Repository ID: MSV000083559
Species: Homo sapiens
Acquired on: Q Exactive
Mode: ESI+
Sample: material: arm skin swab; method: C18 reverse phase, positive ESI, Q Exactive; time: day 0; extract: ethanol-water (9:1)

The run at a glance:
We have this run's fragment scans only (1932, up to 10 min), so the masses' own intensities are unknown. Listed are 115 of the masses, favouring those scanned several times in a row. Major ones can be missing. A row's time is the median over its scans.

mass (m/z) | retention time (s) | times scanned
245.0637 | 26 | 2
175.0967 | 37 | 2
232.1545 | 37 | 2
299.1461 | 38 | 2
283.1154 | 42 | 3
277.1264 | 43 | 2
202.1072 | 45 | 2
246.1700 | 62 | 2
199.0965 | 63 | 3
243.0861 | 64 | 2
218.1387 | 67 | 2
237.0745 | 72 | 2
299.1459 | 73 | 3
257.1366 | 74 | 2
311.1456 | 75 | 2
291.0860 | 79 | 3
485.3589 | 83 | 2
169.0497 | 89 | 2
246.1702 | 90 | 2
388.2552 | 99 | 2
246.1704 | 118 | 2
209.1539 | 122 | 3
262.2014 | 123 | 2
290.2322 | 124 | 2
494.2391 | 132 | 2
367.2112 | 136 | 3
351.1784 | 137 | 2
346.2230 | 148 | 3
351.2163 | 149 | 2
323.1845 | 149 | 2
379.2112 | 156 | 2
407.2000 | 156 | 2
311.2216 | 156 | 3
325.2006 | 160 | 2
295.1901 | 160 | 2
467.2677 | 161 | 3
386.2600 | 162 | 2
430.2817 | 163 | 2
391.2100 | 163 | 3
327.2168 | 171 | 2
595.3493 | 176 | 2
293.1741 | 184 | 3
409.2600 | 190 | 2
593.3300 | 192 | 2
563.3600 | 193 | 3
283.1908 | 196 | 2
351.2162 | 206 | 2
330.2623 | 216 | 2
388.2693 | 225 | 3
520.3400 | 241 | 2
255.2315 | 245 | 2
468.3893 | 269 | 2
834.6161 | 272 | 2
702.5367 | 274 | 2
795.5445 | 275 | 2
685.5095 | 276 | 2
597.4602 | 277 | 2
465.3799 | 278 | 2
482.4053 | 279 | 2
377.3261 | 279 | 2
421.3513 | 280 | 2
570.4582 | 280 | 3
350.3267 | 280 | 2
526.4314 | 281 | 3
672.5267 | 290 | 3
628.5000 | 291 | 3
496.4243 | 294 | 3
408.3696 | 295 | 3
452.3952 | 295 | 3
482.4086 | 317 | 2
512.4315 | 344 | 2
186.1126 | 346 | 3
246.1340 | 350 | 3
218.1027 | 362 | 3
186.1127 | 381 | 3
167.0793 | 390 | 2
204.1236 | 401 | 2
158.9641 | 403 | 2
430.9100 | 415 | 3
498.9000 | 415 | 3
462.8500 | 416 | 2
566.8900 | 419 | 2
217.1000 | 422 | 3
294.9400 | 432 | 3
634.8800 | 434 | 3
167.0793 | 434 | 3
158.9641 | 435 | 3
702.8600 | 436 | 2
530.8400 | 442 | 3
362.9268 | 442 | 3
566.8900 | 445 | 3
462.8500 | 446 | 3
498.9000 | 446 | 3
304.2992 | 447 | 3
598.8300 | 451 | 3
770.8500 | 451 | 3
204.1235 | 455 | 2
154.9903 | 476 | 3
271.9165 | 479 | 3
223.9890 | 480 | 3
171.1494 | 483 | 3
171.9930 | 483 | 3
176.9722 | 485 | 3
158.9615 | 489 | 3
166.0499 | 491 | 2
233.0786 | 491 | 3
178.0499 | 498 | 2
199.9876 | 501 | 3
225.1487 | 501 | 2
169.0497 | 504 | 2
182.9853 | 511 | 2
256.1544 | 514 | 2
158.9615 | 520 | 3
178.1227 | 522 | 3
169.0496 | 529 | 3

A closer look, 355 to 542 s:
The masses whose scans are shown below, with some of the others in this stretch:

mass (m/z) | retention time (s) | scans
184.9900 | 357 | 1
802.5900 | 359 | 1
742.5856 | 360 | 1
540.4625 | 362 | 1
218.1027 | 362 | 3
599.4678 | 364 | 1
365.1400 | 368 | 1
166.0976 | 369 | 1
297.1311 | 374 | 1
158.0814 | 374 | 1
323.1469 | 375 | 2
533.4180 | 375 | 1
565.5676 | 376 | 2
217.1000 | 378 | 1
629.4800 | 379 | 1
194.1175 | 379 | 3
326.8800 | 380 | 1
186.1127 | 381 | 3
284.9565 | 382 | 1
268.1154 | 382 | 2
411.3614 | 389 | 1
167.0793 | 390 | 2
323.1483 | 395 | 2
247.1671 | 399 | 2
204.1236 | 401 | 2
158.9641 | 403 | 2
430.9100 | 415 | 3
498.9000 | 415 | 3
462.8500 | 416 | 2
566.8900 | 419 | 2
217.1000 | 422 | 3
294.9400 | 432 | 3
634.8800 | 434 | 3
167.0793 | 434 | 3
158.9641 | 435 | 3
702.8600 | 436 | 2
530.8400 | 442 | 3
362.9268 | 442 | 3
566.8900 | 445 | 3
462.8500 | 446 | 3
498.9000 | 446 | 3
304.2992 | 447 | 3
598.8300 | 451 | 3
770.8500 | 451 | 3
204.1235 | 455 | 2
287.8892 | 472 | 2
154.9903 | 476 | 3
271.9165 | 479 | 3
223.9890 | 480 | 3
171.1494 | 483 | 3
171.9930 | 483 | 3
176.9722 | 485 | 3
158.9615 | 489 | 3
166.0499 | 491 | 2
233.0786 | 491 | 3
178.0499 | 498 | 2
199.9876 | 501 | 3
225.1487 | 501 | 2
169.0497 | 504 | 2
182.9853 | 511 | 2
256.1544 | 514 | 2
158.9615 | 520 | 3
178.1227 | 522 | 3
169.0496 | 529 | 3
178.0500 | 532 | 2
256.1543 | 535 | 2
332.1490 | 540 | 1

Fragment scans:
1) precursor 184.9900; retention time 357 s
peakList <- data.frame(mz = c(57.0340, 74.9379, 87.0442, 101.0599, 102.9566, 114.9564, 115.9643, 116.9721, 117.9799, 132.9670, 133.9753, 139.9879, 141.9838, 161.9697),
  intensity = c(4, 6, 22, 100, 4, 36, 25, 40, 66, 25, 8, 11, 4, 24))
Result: Likely inorganic or metal-containing ion.

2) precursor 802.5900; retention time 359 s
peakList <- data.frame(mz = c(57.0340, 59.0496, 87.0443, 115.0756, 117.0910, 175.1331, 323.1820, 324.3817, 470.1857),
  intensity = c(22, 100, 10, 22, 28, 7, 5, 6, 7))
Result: By mass alone: 87.0443 C4H7O2+, 59.0496 C3H7O+, 57.0340 C3H5O+.

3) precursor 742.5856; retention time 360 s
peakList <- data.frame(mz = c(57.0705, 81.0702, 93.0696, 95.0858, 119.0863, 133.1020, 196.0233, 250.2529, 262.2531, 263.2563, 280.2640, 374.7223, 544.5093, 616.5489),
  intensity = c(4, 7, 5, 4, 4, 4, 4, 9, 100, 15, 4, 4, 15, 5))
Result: Likely formula C42H79NO9 ([M+H]+, ion C42H80NO9+). Class: Sphingolipids.
Assigned peaks: 57.0705: C4H9+; 81.0702: C6H9+; 93.0696: C7H9+; 95.0858: C7H11+; 119.0863: C9H11+; 133.1020: C10H13+; 196.0233: C8H6NO5+; 250.2529: C17H32N+; 262.2531: C18H32N+; 280.2640: C18H34NO+; 544.5093: C36H66NO2+ (C6H14O7 lost); 616.5489: C36H74NO6+ (C6H6O3 lost)

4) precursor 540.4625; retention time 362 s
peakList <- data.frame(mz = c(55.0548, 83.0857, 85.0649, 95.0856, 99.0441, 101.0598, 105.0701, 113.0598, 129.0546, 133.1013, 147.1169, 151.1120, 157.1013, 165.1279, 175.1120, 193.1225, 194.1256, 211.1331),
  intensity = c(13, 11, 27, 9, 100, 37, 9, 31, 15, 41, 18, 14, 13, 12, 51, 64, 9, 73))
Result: Tentative composition C32H62NO5+.
Assigned peaks: 55.0548: C4H7+; 83.0857: C6H11+; 85.0649: C5H9O+; 95.0856: C7H11+; 99.0441: C5H7O2+; 101.0598: C5H9O2+; 105.0701: C8H9+; 113.0598: C6H9O2+; 129.0546: C6H9O3+; 133.1013: C10H13+; 147.1169: C11H15+; 151.1120: C10H15O+; 157.1013: C12H13+; 165.1279: C11H17O+; 175.1120: C12H15O+; 193.1225: C12H17O2+; 211.1331: C12H19O3+

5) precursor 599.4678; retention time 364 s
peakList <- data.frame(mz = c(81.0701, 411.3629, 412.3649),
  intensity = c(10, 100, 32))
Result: Likely formula C38H62O5 ([M+H]+, ion C38H63O5+). Class: Steroids and steroid derivatives.
Assigned peaks: 81.0701: C6H9+; 411.3629: C29H47O+ (C9H16O4 lost)
Structure candidates for C38H62O5 [M+H]+, most likely first: CCC(CCC(C)C1CCC2C3C(=O)C=C4CC(OC(=O)CCCCCCCC(=O)O)CCC4(C)C3CCC12C)C(C)C (in silico), p=13%; CCCCCCCCCCCCC=CC12C(=O)OC3(C)OC4(C)OC(=O)C(=CC1CCCCCCCCCCCC)C4C32, p=6%; something else, p=81%

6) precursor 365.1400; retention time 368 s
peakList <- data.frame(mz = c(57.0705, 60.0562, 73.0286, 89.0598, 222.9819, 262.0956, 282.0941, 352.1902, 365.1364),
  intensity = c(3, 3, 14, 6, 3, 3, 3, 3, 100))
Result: By mass alone: 89.0598 C4H9O2+, 73.0286 C3H5O2+, 57.0705 C4H9+. Possible markers: 89.0598 (polyethylene glycol unit).

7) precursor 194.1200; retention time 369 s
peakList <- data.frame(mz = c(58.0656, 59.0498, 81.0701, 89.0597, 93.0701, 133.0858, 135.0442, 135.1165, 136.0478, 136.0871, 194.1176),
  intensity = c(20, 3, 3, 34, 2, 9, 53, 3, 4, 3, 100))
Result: Likely formula C11H15NO2 ([M+H]+, ion C11H16NO2+).
Assigned peaks: 58.0656: C3H8N+ (C8H8O2 lost); 59.0498: C3H7O+ (C8H9NO lost); 81.0701: C6H9+ (C5H7NO2 lost); 93.0701: C7H9+ (C4H7NO2 lost); 135.0442: C8H7O2+ (C3H9N lost); 135.1165: C10H15+ (CHNO2 lost); 194.1176: C11H16NO2+ precursor
Structure candidates for C11H15NO2 [M+H]+, most likely first: Butyl 4-aminobenzoate, CCCCOC(=O)c1ccc(N)cc1, p=20%; pentyl pyridine-4-carboxylate, CCCCCOC(=O)c1ccncc1, p=4%; something else, p=76%

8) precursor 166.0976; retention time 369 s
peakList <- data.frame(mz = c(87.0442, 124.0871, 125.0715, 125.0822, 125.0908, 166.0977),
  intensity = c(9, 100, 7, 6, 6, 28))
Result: Likely formula C8H11N3O ([M+H]+, ion C8H12N3O+).
Assigned peaks: 124.0871: C6H10N3+ (C2H2O lost); 125.0715: C6H9N2O+ (C2H3N lost); 166.0977: C8H12N3O+ precursor
Structure candidates for C8H11N3O [M+H]+, most likely first: N-(2,5-dimethylpyrimidin-4-yl)acetamide, CC(=O)Nc1nc(C)ncc1C (in silico), p=9%; CC(=O)Nc1cnc(C)nc1C (in silico), p=4%; CC(=O)Nc1nc(C)cnc1C (in silico), p=4%; something else, p=83%

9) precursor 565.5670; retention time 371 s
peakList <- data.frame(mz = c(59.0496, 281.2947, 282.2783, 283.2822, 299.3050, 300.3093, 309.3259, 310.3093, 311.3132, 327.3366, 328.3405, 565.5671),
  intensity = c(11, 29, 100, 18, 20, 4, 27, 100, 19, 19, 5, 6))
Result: [M+H]+ of C36H72N2O2; probably N-[2-(hexadecanoylamino)ethyl]octadecanamide, CCCCCCCCCCCCCCCCCC(=O)NCCNC(=O)CCCCCCCCCCCCCCC or a near isomer. Class: Fatty Acyls.
Assigned peaks: 59.0496: C3H7O+; 281.2947: C18H37N2+; 282.2783: C18H36NO+; 299.3050: C18H39N2O+; 309.3259: C20H41N2+; 310.3093: C20H40NO+; 327.3366: C20H43N2O+; 565.5671: C36H73N2O2+ precursor

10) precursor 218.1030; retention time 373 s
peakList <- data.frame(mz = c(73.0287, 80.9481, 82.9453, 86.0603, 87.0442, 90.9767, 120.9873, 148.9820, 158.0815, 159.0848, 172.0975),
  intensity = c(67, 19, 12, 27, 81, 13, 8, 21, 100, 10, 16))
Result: Likely formula C9H15NO5 ([M+H]+, ion C9H16NO5+).
Assigned peaks: 73.0287: C3H5O2+ (C6H11NO3 lost); 86.0603: C4H8NO+ (C5H8O4 lost); 87.0442: C4H7O2+ (C5H9NO3 lost); 158.0815: C7H12NO3+ (C2H4O2 lost); 172.0975: C8H14NO3+ (CH2O2 lost)
Structure candidates for C9H15NO5 [M+H]+, most likely first: 2-[2-acetyloxyethyl(formyl)amino]ethyl acetate, CC(=O)OCCN(C=O)CCOC(C)=O, p=11%; something else, p=89%

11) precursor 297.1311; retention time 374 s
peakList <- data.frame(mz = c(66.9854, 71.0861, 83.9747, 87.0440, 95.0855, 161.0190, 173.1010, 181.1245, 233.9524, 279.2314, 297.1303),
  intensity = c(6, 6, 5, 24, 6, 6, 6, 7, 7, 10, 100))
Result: By mass alone: 95.0855 C7H11+, 87.0440 C4H7O2+, 71.0861 C5H11+.

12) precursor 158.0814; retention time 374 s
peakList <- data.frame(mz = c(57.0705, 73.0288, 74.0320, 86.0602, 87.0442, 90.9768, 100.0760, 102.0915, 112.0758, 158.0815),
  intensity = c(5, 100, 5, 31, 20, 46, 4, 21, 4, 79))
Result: Tentative composition C7H12NO3+.
Assigned peaks: 57.0705: C4H9+ (C3H3NO3 lost); 73.0288: C3H5O2+ (C4H7NO lost); 86.0602: C4H8NO+ (C3H4O2 lost); 87.0442: C4H7O2+ (C3H5NO lost); 100.0760: C5H10NO+ (C2H2O2 lost); 102.0915: C5H12NO+ (C2O2 lost); 112.0758: C6H10NO+ (CH2O2 lost); 158.0815: C7H12NO3+ precursor

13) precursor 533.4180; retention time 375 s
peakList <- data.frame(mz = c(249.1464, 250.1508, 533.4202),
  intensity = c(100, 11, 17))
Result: Tentative composition C31H58NaO5+. A better scan would help confirm this.
Assigned peaks: 249.1464: C13H22NaO3+; 533.4202: C31H58NaO5+ precursor

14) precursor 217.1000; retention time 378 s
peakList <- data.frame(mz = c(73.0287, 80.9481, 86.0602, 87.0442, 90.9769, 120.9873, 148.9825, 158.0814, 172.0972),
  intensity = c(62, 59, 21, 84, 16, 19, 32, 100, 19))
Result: By mass alone: 87.0442 C4H7O2+, 86.0602 C4H8NO+, 73.0287 C3H5O2+.

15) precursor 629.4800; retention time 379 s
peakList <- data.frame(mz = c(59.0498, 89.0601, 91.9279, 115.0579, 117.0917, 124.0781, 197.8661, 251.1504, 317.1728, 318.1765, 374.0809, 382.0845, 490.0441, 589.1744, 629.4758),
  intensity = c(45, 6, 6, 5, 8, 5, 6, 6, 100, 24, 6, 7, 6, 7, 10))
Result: By mass alone: 117.0917 C6H13O2+, 89.0601 C4H9O2+, 59.0498 C3H7O+.

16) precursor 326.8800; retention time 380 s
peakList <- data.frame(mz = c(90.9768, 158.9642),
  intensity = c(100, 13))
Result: Likely inorganic or metal-containing ion. A better scan would help confirm this.

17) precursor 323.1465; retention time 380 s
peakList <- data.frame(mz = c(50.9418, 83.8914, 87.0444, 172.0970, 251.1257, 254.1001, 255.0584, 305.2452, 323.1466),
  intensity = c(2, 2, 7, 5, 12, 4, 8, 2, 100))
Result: Tentative composition C15H24NaO6+. A better scan would help confirm this.

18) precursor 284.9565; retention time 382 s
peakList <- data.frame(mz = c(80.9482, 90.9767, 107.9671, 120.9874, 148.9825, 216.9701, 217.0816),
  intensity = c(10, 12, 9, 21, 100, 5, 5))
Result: Likely inorganic or metal-containing ion.

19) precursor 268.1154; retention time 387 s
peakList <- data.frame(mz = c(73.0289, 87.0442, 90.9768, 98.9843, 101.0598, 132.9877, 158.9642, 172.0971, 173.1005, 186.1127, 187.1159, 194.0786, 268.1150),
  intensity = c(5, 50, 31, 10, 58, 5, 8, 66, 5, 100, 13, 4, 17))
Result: Likely formula C11H19NO5 ([M+Na]+, ion C11H19NNaO5+). Class: Carboxylic acids and derivatives. Another ion of the same compound would help confirm this.
Assigned peaks: 73.0289: C3H5O2+ (C8H14NNaO3 lost); 87.0442: C4H7O2+ (C7H12NNaO3 lost); 101.0598: C5H9O2+ (C6H10NNaO3 lost); 172.0971: C8H14NO3+ (C3H5NaO2 lost); 186.1127: C9H16NO3+ (C2H3NaO2 lost); 194.0786: C8H13NNaO3+ (C3H6O2 lost); 268.1150: C11H19NNaO5+ precursor

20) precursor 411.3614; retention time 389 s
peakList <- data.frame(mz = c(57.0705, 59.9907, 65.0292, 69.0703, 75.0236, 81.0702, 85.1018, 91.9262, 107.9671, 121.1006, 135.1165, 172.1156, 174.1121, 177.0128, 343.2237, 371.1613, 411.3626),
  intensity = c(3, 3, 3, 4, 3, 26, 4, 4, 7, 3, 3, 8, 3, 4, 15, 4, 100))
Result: Tentative composition C29H47O+. A better scan would help confirm this.

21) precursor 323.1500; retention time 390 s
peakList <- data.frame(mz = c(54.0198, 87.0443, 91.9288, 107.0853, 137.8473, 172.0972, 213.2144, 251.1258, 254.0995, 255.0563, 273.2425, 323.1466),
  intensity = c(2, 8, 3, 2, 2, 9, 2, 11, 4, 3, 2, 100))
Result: By mass alone: 107.0853 C8H11+, 87.0443 C4H7O2+.

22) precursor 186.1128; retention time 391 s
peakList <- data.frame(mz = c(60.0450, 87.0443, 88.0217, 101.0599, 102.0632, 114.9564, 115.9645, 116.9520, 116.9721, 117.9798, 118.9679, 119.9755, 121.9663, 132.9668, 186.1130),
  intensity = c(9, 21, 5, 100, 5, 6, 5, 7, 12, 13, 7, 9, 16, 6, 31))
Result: Tentative composition C9H16NO3+.
Assigned peaks: 60.0450: C2H6NO+ (C7H10O2 lost); 87.0443: C4H7O2+ (C5H9NO lost); 101.0599: C5H9O2+ (C4H7NO lost); 186.1130: C9H16NO3+ precursor

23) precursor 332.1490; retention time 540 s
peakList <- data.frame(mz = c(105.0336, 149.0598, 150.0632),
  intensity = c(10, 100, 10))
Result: [M+NH4]+ of C18H18O5; probably Diethylene glycol dibenzoate, O=C(OCCOCCOC(=O)c1ccccc1)c1ccccc1 or a near isomer. Class: Benzene and substituted derivatives.
Assigned peaks: 105.0336: C7H5O+; 149.0598: C9H9O2+ (C9H13NO3 lost)
Structure candidates for C18H18O5 [M+NH4]+, most likely first: Diethylene glycol dibenzoate, O=C(OCCOCCOC(=O)c1ccccc1)c1ccccc1, p=49%; something else, p=51%

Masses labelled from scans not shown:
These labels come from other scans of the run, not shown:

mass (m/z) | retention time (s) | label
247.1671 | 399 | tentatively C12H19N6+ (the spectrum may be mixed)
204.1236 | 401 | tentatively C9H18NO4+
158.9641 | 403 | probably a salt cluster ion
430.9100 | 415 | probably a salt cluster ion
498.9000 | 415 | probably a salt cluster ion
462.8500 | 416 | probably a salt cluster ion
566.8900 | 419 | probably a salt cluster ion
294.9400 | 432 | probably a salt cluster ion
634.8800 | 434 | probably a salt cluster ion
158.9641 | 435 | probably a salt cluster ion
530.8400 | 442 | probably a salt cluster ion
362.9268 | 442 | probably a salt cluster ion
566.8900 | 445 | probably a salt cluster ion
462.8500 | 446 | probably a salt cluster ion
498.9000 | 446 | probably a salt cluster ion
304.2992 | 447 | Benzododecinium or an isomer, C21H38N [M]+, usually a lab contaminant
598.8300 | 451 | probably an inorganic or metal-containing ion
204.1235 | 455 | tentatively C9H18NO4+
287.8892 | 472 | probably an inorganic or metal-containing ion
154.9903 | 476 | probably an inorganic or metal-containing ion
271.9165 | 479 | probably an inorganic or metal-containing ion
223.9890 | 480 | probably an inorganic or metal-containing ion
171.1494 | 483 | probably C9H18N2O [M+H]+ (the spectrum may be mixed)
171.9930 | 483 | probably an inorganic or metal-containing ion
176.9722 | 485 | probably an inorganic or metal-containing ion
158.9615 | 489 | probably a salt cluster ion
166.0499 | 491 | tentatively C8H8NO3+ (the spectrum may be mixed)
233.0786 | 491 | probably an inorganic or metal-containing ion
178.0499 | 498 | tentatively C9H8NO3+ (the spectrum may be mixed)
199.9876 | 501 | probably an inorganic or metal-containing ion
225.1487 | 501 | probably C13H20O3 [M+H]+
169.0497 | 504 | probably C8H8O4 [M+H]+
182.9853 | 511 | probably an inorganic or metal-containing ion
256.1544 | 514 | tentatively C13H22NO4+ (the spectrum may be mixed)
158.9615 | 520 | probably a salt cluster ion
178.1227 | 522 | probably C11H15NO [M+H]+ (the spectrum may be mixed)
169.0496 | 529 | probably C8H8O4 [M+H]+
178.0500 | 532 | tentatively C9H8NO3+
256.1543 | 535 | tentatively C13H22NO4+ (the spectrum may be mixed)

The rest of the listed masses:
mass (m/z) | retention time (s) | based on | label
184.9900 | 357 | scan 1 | probably an inorganic or metal-containing ion
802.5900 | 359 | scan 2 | not assigned
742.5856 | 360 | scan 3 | probably C42H79NO9 [M+H]+
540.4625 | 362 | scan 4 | tentatively C32H62NO5+
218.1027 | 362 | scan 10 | probably C9H15NO5 [M+H]+
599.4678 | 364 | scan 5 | probably C38H62O5 [M+H]+
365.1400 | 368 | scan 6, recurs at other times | not assigned (perhaps background, or a peak's tail)
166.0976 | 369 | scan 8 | probably C8H11N3O [M+H]+
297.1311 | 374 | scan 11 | not assigned
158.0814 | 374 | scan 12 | tentatively C7H12NO3+
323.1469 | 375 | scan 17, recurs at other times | tentatively C15H24NaO6+ (perhaps background, or a peak's tail)
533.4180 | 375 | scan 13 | tentatively C31H58NaO5+
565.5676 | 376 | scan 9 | likely N-[2-(hexadecanoylamino)ethyl]octadecanamide or an isomer, C36H72N2O2 [M+H]+, usually a lab contaminant
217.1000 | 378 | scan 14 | not assigned
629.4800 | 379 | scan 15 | not assigned
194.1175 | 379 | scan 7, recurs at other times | probably C11H15NO2 [M+H]+ (perhaps background, or a peak's tail)
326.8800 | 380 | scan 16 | probably an inorganic or metal-containing ion
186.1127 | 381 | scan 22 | tentatively C9H16NO3+
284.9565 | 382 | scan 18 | probably an inorganic or metal-containing ion
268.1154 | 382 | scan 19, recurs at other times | probably C11H19NO5 [M+Na]+ (perhaps background, or a peak's tail)
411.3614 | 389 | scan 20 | tentatively C29H47O+
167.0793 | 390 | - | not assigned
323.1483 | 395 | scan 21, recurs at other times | not assigned (perhaps background, or a peak's tail)
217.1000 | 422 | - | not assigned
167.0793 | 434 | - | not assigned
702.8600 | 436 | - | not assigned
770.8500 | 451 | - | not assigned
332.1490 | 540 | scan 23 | likely Diethylene glycol dibenzoate or an isomer, C18H18O5 [M+NH4]+, usually a lab contaminant